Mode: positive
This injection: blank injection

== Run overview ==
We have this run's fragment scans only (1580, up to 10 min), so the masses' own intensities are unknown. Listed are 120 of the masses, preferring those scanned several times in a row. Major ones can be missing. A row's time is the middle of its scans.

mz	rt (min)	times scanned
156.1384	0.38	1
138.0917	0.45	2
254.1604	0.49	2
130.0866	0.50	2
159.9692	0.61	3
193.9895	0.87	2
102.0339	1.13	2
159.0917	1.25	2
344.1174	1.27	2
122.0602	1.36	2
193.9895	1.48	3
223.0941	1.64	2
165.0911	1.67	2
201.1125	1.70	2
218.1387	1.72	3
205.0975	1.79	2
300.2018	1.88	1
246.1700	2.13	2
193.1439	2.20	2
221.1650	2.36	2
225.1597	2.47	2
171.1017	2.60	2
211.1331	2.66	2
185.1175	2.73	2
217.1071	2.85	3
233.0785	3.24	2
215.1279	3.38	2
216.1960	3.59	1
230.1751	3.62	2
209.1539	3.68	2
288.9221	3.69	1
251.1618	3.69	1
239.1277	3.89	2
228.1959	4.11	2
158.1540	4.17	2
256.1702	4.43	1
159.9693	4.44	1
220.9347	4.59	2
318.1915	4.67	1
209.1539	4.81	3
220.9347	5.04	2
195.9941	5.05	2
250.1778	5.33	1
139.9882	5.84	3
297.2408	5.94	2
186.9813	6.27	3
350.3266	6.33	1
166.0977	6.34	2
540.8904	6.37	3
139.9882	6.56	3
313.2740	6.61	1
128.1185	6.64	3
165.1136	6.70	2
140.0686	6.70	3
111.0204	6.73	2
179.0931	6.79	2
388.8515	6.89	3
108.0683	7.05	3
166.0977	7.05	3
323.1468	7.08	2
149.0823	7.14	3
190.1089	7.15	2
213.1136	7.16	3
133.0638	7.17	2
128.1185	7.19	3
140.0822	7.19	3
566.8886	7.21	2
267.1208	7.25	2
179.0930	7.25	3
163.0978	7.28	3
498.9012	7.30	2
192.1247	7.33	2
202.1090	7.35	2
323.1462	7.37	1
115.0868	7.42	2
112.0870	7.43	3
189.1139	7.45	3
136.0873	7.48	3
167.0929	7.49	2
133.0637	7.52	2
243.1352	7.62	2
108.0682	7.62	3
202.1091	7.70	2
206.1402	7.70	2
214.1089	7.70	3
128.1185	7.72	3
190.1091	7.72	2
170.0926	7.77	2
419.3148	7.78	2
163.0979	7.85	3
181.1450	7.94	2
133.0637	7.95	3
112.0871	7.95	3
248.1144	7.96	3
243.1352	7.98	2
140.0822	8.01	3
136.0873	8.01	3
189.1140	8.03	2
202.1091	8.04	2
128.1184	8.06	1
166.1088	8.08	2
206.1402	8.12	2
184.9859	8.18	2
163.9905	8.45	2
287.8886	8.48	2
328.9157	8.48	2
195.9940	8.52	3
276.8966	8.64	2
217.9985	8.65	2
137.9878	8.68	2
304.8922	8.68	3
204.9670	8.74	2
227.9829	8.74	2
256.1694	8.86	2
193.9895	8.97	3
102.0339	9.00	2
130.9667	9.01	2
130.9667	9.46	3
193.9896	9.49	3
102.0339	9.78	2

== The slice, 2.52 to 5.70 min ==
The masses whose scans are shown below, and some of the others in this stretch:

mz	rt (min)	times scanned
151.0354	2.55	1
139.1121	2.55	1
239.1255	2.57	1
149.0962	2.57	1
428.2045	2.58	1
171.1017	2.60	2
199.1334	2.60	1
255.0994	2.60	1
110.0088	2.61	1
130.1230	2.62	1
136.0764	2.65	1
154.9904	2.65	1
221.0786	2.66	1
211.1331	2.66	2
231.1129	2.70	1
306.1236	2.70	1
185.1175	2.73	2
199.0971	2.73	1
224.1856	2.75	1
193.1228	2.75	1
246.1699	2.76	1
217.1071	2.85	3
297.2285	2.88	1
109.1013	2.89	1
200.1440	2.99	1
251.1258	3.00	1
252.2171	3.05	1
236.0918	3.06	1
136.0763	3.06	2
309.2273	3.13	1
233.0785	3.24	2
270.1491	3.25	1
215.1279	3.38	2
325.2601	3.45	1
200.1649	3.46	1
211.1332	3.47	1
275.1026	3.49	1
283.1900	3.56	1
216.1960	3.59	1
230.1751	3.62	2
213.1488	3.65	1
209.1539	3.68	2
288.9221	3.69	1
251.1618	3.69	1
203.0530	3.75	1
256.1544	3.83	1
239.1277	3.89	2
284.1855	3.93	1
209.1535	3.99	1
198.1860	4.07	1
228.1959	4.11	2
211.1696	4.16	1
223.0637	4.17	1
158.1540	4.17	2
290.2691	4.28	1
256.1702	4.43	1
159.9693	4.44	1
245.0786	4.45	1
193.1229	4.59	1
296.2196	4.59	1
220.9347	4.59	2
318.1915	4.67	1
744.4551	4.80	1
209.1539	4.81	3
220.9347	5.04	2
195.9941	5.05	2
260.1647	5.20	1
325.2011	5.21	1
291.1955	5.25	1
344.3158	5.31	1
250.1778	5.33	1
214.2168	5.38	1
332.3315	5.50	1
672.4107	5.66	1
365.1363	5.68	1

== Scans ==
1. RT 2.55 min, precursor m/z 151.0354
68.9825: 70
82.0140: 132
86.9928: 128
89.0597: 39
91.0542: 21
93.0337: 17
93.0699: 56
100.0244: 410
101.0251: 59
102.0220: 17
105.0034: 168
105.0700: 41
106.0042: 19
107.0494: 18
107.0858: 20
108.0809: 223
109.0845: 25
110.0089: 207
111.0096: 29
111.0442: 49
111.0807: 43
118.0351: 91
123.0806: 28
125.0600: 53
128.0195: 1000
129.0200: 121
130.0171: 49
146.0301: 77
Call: Probably not a sample metabolite as such: magnesium adduct ion, MgC5H7N2O2+. Confidence 0.79.

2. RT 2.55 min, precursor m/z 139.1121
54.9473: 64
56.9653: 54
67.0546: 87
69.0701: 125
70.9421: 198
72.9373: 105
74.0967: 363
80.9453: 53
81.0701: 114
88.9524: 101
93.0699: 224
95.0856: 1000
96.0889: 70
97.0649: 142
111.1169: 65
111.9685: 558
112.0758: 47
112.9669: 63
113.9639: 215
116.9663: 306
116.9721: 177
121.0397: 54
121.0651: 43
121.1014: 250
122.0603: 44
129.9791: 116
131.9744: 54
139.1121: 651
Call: Fragments: 121.1014 C9H13+, 97.0649 C6H9O+, 95.0856 C7H11+, 93.0699 C7H9+. Best ion formula, uncertain: C9H15O+.

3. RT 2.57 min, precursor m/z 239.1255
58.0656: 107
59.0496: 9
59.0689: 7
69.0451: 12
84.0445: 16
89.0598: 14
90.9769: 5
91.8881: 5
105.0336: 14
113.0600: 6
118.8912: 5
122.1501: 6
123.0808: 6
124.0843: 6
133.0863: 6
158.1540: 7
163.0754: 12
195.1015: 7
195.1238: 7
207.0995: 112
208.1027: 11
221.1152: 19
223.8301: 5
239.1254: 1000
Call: Best ion formula, uncertain: C11H20NaO4+. A better scan would help confirm this. Confidence 0.87.

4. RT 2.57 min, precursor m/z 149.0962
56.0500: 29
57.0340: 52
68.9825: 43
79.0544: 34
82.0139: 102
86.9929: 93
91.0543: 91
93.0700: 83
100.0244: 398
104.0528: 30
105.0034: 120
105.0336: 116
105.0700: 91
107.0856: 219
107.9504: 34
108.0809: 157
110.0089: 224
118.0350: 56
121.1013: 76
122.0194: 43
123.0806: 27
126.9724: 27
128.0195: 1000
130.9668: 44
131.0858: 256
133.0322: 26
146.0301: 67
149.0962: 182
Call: The ion is C10H13O+. Much of the strong signal is not assigned to this ion.

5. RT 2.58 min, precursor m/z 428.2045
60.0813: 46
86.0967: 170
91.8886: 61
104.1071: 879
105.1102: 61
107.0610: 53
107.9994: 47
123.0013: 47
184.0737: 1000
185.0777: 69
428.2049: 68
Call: Peaks explained: 184.0737 C5H15NO4P+, 104.1071 C5H14NO+. Probably LPC 9:1;O2, C17H34NO9P, as [M+H]+. Confidence 0.87.

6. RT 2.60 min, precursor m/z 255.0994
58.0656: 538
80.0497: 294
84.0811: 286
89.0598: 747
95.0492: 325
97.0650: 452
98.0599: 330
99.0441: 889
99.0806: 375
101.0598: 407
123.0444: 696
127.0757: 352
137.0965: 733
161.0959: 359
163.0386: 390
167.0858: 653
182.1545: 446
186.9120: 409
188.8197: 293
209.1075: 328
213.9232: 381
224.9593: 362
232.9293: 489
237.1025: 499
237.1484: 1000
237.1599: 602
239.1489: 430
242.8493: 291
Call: Likely formula C11H11NO5 ([M+NH4]+, ion C11H15N2O5+). A better scan would help confirm this. Confidence 0.79.

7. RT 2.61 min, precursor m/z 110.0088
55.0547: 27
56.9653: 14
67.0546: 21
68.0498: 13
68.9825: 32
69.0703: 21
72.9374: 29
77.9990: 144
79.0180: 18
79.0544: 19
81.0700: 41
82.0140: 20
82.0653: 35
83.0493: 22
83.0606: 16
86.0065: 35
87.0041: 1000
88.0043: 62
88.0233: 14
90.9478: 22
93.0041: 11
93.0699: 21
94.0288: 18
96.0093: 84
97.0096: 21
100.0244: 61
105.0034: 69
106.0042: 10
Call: Probably not a sample metabolite as such: magnesium adduct ion, MgC3H4NO2+. Confidence 0.94.

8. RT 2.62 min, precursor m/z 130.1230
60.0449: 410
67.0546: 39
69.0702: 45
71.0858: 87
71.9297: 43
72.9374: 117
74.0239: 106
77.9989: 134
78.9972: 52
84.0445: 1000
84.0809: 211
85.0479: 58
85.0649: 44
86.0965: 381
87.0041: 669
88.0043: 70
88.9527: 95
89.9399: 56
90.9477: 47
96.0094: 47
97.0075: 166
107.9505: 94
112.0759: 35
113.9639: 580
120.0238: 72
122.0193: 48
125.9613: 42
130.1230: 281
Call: Assigned ions: 86.0965 C5H12N+, 60.0449 C2H6NO+. Best ion formula, uncertain: C7H16NO+. Much of the strong signal is not assigned to this ion.

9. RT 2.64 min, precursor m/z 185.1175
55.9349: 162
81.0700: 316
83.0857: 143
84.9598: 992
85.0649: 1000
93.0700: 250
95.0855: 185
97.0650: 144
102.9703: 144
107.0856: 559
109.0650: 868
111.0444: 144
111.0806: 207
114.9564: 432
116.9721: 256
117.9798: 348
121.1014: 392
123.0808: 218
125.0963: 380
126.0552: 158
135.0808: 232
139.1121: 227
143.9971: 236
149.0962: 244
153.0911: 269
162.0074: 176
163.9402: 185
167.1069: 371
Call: Assigned product ions: 109.0650 C7H9O+, 107.0856 C8H11+, 85.0649 C5H9O+. Likely formula C10H16O3 ([M+H]+, ion C10H17O3+). Confidence 0.88.

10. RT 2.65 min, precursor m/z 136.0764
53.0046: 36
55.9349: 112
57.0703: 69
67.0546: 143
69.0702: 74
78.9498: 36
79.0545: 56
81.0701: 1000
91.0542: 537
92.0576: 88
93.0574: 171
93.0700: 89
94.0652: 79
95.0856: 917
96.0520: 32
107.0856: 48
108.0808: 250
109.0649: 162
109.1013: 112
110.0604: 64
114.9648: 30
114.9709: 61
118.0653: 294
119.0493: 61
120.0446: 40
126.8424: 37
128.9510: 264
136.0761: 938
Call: Assigned ions: 118.0653 C8H8N+, 108.0808 C7H10N+, 91.0542 C7H7+, 81.0701 C6H9+. The ion is C8H10NO+. Confidence 1.00.

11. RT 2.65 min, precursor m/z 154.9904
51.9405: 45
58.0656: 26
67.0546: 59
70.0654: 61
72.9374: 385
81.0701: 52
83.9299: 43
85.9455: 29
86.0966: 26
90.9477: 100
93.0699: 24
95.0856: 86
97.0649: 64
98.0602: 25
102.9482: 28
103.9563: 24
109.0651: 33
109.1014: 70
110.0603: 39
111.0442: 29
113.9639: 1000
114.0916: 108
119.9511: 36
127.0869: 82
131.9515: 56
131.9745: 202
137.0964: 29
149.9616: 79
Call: Probably not a sample metabolite as such: iron adduct ion, FeC4H7N2O+. Confidence 0.96.

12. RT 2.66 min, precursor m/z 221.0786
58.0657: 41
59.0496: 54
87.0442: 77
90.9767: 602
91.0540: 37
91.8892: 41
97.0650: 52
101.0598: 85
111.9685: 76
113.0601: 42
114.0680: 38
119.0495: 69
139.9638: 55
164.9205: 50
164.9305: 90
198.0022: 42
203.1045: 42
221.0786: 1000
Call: Best ion formula, uncertain: C10H14NaO4+. Another ion of the same compound would help confirm this.

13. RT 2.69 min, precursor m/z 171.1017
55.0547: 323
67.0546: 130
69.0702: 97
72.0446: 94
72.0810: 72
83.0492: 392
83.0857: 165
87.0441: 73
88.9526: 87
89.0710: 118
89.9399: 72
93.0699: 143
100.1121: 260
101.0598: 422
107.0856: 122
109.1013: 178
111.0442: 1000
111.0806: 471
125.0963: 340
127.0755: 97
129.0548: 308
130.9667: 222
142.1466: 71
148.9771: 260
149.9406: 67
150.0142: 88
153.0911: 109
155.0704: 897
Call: Assigned product ions: 155.0704 C8H11O3+, 111.0806 C7H11O+, 111.0442 C6H7O2+, 101.0598 C5H9O2+. The ion is C9H15O3+. Confidence 0.98.

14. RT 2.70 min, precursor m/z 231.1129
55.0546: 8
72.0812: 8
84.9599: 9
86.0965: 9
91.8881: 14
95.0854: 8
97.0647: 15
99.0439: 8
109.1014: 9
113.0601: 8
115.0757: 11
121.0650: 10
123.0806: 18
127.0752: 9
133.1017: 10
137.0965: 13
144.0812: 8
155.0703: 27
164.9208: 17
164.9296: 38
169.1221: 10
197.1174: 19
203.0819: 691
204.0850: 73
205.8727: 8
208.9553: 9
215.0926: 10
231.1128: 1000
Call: Likely formula C13H14N2O2 ([M+H]+, ion C13H15N2O2+). Confidence 0.79.

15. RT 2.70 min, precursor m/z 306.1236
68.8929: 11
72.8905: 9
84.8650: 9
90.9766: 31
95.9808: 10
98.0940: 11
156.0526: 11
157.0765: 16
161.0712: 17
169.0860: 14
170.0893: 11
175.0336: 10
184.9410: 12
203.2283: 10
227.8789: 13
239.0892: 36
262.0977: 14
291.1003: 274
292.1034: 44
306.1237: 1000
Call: Best ion formula, uncertain: C13H21N3NaO2S+. Another ion of the same compound would help confirm this. Confidence 0.53.

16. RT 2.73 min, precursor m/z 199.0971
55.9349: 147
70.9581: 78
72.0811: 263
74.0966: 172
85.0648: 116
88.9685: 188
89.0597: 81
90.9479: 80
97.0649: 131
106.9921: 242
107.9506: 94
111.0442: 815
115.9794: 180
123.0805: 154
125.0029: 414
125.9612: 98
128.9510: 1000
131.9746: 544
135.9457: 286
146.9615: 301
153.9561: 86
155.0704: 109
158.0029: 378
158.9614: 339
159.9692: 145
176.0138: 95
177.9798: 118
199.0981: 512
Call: The ion is C10H15O4+. A better scan would help confirm this. Much of the strong signal is not assigned to this ion.

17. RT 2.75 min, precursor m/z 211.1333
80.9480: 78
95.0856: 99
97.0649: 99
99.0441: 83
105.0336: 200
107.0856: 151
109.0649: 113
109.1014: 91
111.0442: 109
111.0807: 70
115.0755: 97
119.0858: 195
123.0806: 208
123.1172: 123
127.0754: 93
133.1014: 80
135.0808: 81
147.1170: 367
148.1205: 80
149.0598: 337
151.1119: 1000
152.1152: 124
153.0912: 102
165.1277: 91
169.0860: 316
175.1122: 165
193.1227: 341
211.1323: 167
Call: Fragment formulas: 193.1227 C12H17O2+, 151.1119 C10H15O+, 147.1170 C11H15+. The ion is C12H19O3+. Confidence 1.00.

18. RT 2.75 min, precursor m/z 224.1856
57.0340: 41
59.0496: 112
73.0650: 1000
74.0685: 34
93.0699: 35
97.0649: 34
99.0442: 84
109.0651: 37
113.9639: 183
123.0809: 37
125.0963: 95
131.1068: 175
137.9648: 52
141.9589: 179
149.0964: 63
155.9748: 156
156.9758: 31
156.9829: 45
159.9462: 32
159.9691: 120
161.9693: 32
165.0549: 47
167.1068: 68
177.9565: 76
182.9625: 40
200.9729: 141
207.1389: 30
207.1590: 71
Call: Assigned ions: 207.1590 C10H23O4+, 131.1068 C7H15O2+, 125.0963 C8H13O+, 99.0442 C5H7O2+, 73.0650 C4H9O+, 59.0496 C3H7O+. Likely formula C10H22O4 ([M+NH4]+, ion C10H26NO4+). Confidence 0.96. Class: Organooxygen compounds.
Chance of each structure for C10H22O4 [M+NH4]+:
  COCC(C)OCC(C)OCC(C)O 23%
  1-[2-(2-methoxypropoxy)propoxy]propan-2-ol, COC(C)COC(C)COCC(C)O 4%
  not listed 73%

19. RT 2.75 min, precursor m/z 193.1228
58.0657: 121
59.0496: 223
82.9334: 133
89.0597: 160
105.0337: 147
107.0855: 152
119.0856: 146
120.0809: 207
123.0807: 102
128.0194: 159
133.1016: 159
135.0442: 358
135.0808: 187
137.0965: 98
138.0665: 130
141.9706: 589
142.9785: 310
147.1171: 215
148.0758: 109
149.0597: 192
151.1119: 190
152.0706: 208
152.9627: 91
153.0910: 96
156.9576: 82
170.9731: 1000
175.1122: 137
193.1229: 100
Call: Losses from the precursor: H2O to 175.1122, C2H2O to 151.1119, CH2O2 to 147.1171, C2H4O2 to 133.1016. Fragments with one fitting formula: 147.1171 C11H15+, 135.0808 C9H11O+, 120.0809 C8H10N+, 89.0597 C4H9O2+, 59.0496 C3H7O+. Often a marker: 120.0809 (phenylalanine immonium), 89.0597 (polyethylene glycol unit); isomers are possible.

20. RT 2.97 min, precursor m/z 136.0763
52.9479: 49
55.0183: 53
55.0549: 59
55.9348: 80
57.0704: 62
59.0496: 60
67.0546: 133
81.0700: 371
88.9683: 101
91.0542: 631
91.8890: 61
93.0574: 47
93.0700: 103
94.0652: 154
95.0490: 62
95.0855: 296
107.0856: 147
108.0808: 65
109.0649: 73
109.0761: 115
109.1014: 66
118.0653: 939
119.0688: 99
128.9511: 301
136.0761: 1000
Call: Assigned ions: 118.0653 C8H8N+, 91.0542 C7H7+, 81.0700 C6H9+. The ion is C8H10NO+. Confidence 1.00.

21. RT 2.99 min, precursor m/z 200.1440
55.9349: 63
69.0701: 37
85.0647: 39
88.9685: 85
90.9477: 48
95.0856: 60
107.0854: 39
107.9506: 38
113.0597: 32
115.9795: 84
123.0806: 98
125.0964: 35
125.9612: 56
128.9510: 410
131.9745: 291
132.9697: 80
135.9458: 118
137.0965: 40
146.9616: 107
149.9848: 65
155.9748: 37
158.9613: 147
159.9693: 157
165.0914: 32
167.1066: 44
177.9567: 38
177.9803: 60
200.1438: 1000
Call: Likely inorganic or metal-containing ion. Confidence 0.80.

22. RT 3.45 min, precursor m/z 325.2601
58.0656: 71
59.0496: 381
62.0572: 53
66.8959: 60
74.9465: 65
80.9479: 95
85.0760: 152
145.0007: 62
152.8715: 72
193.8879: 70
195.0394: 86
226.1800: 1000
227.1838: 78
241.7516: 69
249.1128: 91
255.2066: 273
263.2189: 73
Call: Candidate ion formulas, none certain: C17H33N4O2+, score 0.13. Fragments with one fitting formula: 85.0760 C4H9N2+, 59.0496 C3H7O+, 58.0656 C3H8N+.

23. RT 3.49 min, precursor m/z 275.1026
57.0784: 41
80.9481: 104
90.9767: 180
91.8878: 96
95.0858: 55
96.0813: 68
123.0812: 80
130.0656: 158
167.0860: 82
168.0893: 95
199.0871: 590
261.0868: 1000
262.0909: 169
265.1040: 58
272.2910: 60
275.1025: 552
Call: Candidate ion formulas, none certain: C14H15N2O4+, score 0.90. If right, neutral C14H14N2O4, [M+H]+. If C14H15N2O4+: fragments: 261.0868 C13H13N2O4+, 199.0871 C12H11N2O+, 167.0860 C13H11+, 130.0656 C9H8N+, 123.0812 C8H11O+, 96.0813 C6H10N+.

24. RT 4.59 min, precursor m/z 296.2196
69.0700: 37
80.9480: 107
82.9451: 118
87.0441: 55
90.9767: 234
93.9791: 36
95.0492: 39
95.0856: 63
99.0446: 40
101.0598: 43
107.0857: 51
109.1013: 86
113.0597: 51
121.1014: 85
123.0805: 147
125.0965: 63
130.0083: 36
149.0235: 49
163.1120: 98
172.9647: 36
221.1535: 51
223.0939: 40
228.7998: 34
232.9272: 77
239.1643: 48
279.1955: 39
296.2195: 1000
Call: Fragments with one fitting formula: 95.0856 C7H11+, 87.0441 C4H7O2+, 69.0700 C5H9+.

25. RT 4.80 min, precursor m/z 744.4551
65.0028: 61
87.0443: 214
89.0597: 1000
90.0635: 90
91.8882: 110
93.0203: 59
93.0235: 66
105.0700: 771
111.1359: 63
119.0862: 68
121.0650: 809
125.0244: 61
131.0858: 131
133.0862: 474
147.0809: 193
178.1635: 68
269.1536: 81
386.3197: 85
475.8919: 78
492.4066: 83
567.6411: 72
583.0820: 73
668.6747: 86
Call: Likely formula C38H62O13 ([M+NH4]+, ion C38H66NO13+). Confidence 0.84.

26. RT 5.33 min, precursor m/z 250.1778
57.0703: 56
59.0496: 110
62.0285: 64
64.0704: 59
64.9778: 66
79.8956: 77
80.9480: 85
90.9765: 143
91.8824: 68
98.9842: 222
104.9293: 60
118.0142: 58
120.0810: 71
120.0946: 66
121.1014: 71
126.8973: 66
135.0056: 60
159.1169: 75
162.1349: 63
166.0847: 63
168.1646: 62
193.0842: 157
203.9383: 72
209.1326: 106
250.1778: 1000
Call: Best ion formula, uncertain: C13H25NNaO2+. Another ion of the same compound would help confirm this.

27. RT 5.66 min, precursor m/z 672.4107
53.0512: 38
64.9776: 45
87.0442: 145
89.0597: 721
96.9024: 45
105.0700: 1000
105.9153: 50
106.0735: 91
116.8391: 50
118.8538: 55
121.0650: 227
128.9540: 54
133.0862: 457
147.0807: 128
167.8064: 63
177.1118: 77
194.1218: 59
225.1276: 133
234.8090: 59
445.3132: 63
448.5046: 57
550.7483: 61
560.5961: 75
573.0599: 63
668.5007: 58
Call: Fragments with one fitting formula: 133.0862 C6H13O3+, 121.0650 C8H9O+, 105.0700 C8H9+, 89.0597 C4H9O2+, 87.0442 C4H7O2+. Often a marker: 133.0862 (polyethylene glycol unit), 89.0597 (polyethylene glycol unit); isomers are possible.

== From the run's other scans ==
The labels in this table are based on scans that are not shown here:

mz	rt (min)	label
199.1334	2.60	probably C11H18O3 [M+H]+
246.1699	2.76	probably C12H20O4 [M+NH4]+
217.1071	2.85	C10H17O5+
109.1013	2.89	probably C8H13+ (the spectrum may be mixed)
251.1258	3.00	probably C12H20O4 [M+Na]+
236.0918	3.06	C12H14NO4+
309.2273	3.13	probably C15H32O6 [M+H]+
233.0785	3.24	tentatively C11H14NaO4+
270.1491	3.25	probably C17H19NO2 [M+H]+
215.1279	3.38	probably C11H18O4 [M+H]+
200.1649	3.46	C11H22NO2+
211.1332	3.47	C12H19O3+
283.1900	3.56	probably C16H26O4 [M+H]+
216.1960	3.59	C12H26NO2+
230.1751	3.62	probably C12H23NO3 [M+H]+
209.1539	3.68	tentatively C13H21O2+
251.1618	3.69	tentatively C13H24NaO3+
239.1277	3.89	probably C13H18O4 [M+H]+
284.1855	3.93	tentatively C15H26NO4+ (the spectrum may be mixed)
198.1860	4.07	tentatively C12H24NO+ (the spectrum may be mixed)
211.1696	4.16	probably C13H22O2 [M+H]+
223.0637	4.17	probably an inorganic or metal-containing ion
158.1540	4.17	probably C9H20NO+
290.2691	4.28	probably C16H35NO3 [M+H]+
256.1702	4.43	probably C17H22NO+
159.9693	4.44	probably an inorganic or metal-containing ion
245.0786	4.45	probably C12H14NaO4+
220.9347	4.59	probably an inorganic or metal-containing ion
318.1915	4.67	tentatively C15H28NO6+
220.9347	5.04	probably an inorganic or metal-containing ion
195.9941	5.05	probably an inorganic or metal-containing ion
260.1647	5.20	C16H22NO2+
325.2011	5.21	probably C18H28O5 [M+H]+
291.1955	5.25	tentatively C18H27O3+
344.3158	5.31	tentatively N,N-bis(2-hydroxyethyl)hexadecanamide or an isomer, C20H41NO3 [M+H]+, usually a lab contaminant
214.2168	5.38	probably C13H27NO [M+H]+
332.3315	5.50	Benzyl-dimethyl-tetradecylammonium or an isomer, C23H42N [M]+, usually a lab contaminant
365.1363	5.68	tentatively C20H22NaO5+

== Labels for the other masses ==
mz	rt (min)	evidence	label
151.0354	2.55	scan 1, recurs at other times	probably a magnesium adduct ion (perhaps background, or a peak's tail)
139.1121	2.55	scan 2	tentatively C9H15O+
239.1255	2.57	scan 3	tentatively C11H20NaO4+
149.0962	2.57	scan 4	probably C10H13O+ (the spectrum may be mixed)
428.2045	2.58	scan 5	likely LPC 9:1;O2, C17H34NO9P [M+H]+
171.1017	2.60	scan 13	C9H15O3+
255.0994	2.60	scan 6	probably C11H11NO5 [M+NH4]+
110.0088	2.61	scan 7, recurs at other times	probably a magnesium adduct ion (perhaps background, or a peak's tail)
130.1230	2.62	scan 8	tentatively C7H16NO+ (the spectrum may be mixed)
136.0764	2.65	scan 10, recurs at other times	C8H10NO+ (perhaps background, or a peak's tail)
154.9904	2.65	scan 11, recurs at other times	probably an iron adduct ion (perhaps background, or a peak's tail)
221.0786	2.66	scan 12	tentatively C10H14NaO4+
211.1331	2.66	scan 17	C12H19O3+
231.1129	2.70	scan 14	probably C13H14N2O2 [M+H]+
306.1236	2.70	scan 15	tentatively C13H21N3NaO2S+
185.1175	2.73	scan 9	probably C10H16O3 [M+H]+
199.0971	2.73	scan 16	probably C10H15O4+ (the spectrum may be mixed)
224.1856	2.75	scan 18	probably C10H22O4 [M+NH4]+
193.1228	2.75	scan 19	not assigned
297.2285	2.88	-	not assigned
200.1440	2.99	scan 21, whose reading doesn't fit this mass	not assigned
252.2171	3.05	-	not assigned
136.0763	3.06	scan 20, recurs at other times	C8H10NO+ (perhaps background, or a peak's tail)
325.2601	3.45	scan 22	not assigned
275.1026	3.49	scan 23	not assigned
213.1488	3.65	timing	probably [M+H-NH3]+ of the molecule that gives 230.1751 (C12H23NO3)
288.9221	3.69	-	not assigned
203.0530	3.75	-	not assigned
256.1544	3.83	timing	probably [M+NH4]+ of the molecule that gives 239.1277 (C13H18O4)
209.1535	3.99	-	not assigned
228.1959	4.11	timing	probably [M+NH4]+ of the molecule that gives 211.1696 (C13H22O2)
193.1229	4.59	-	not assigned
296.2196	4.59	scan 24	not assigned
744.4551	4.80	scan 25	probably C38H62O13 [M+NH4]+
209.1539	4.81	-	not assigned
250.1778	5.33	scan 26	tentatively C13H25NNaO2+
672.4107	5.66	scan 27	not assigned

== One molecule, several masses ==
- At 3.62 min, 2 masses probably come from one molecule, C12H23NO3: 230.1751 [M+H]+ and 213.1488 [M+H-NH3]+.
- At 3.89 min, 2 masses probably come from one molecule, C13H18O4: 239.1277 [M+H]+ and 256.1544 [M+NH4]+.
- At 4.16 min, 2 masses probably come from one molecule, C13H22O2: 211.1696 [M+H]+ and 228.1959 [M+NH4]+.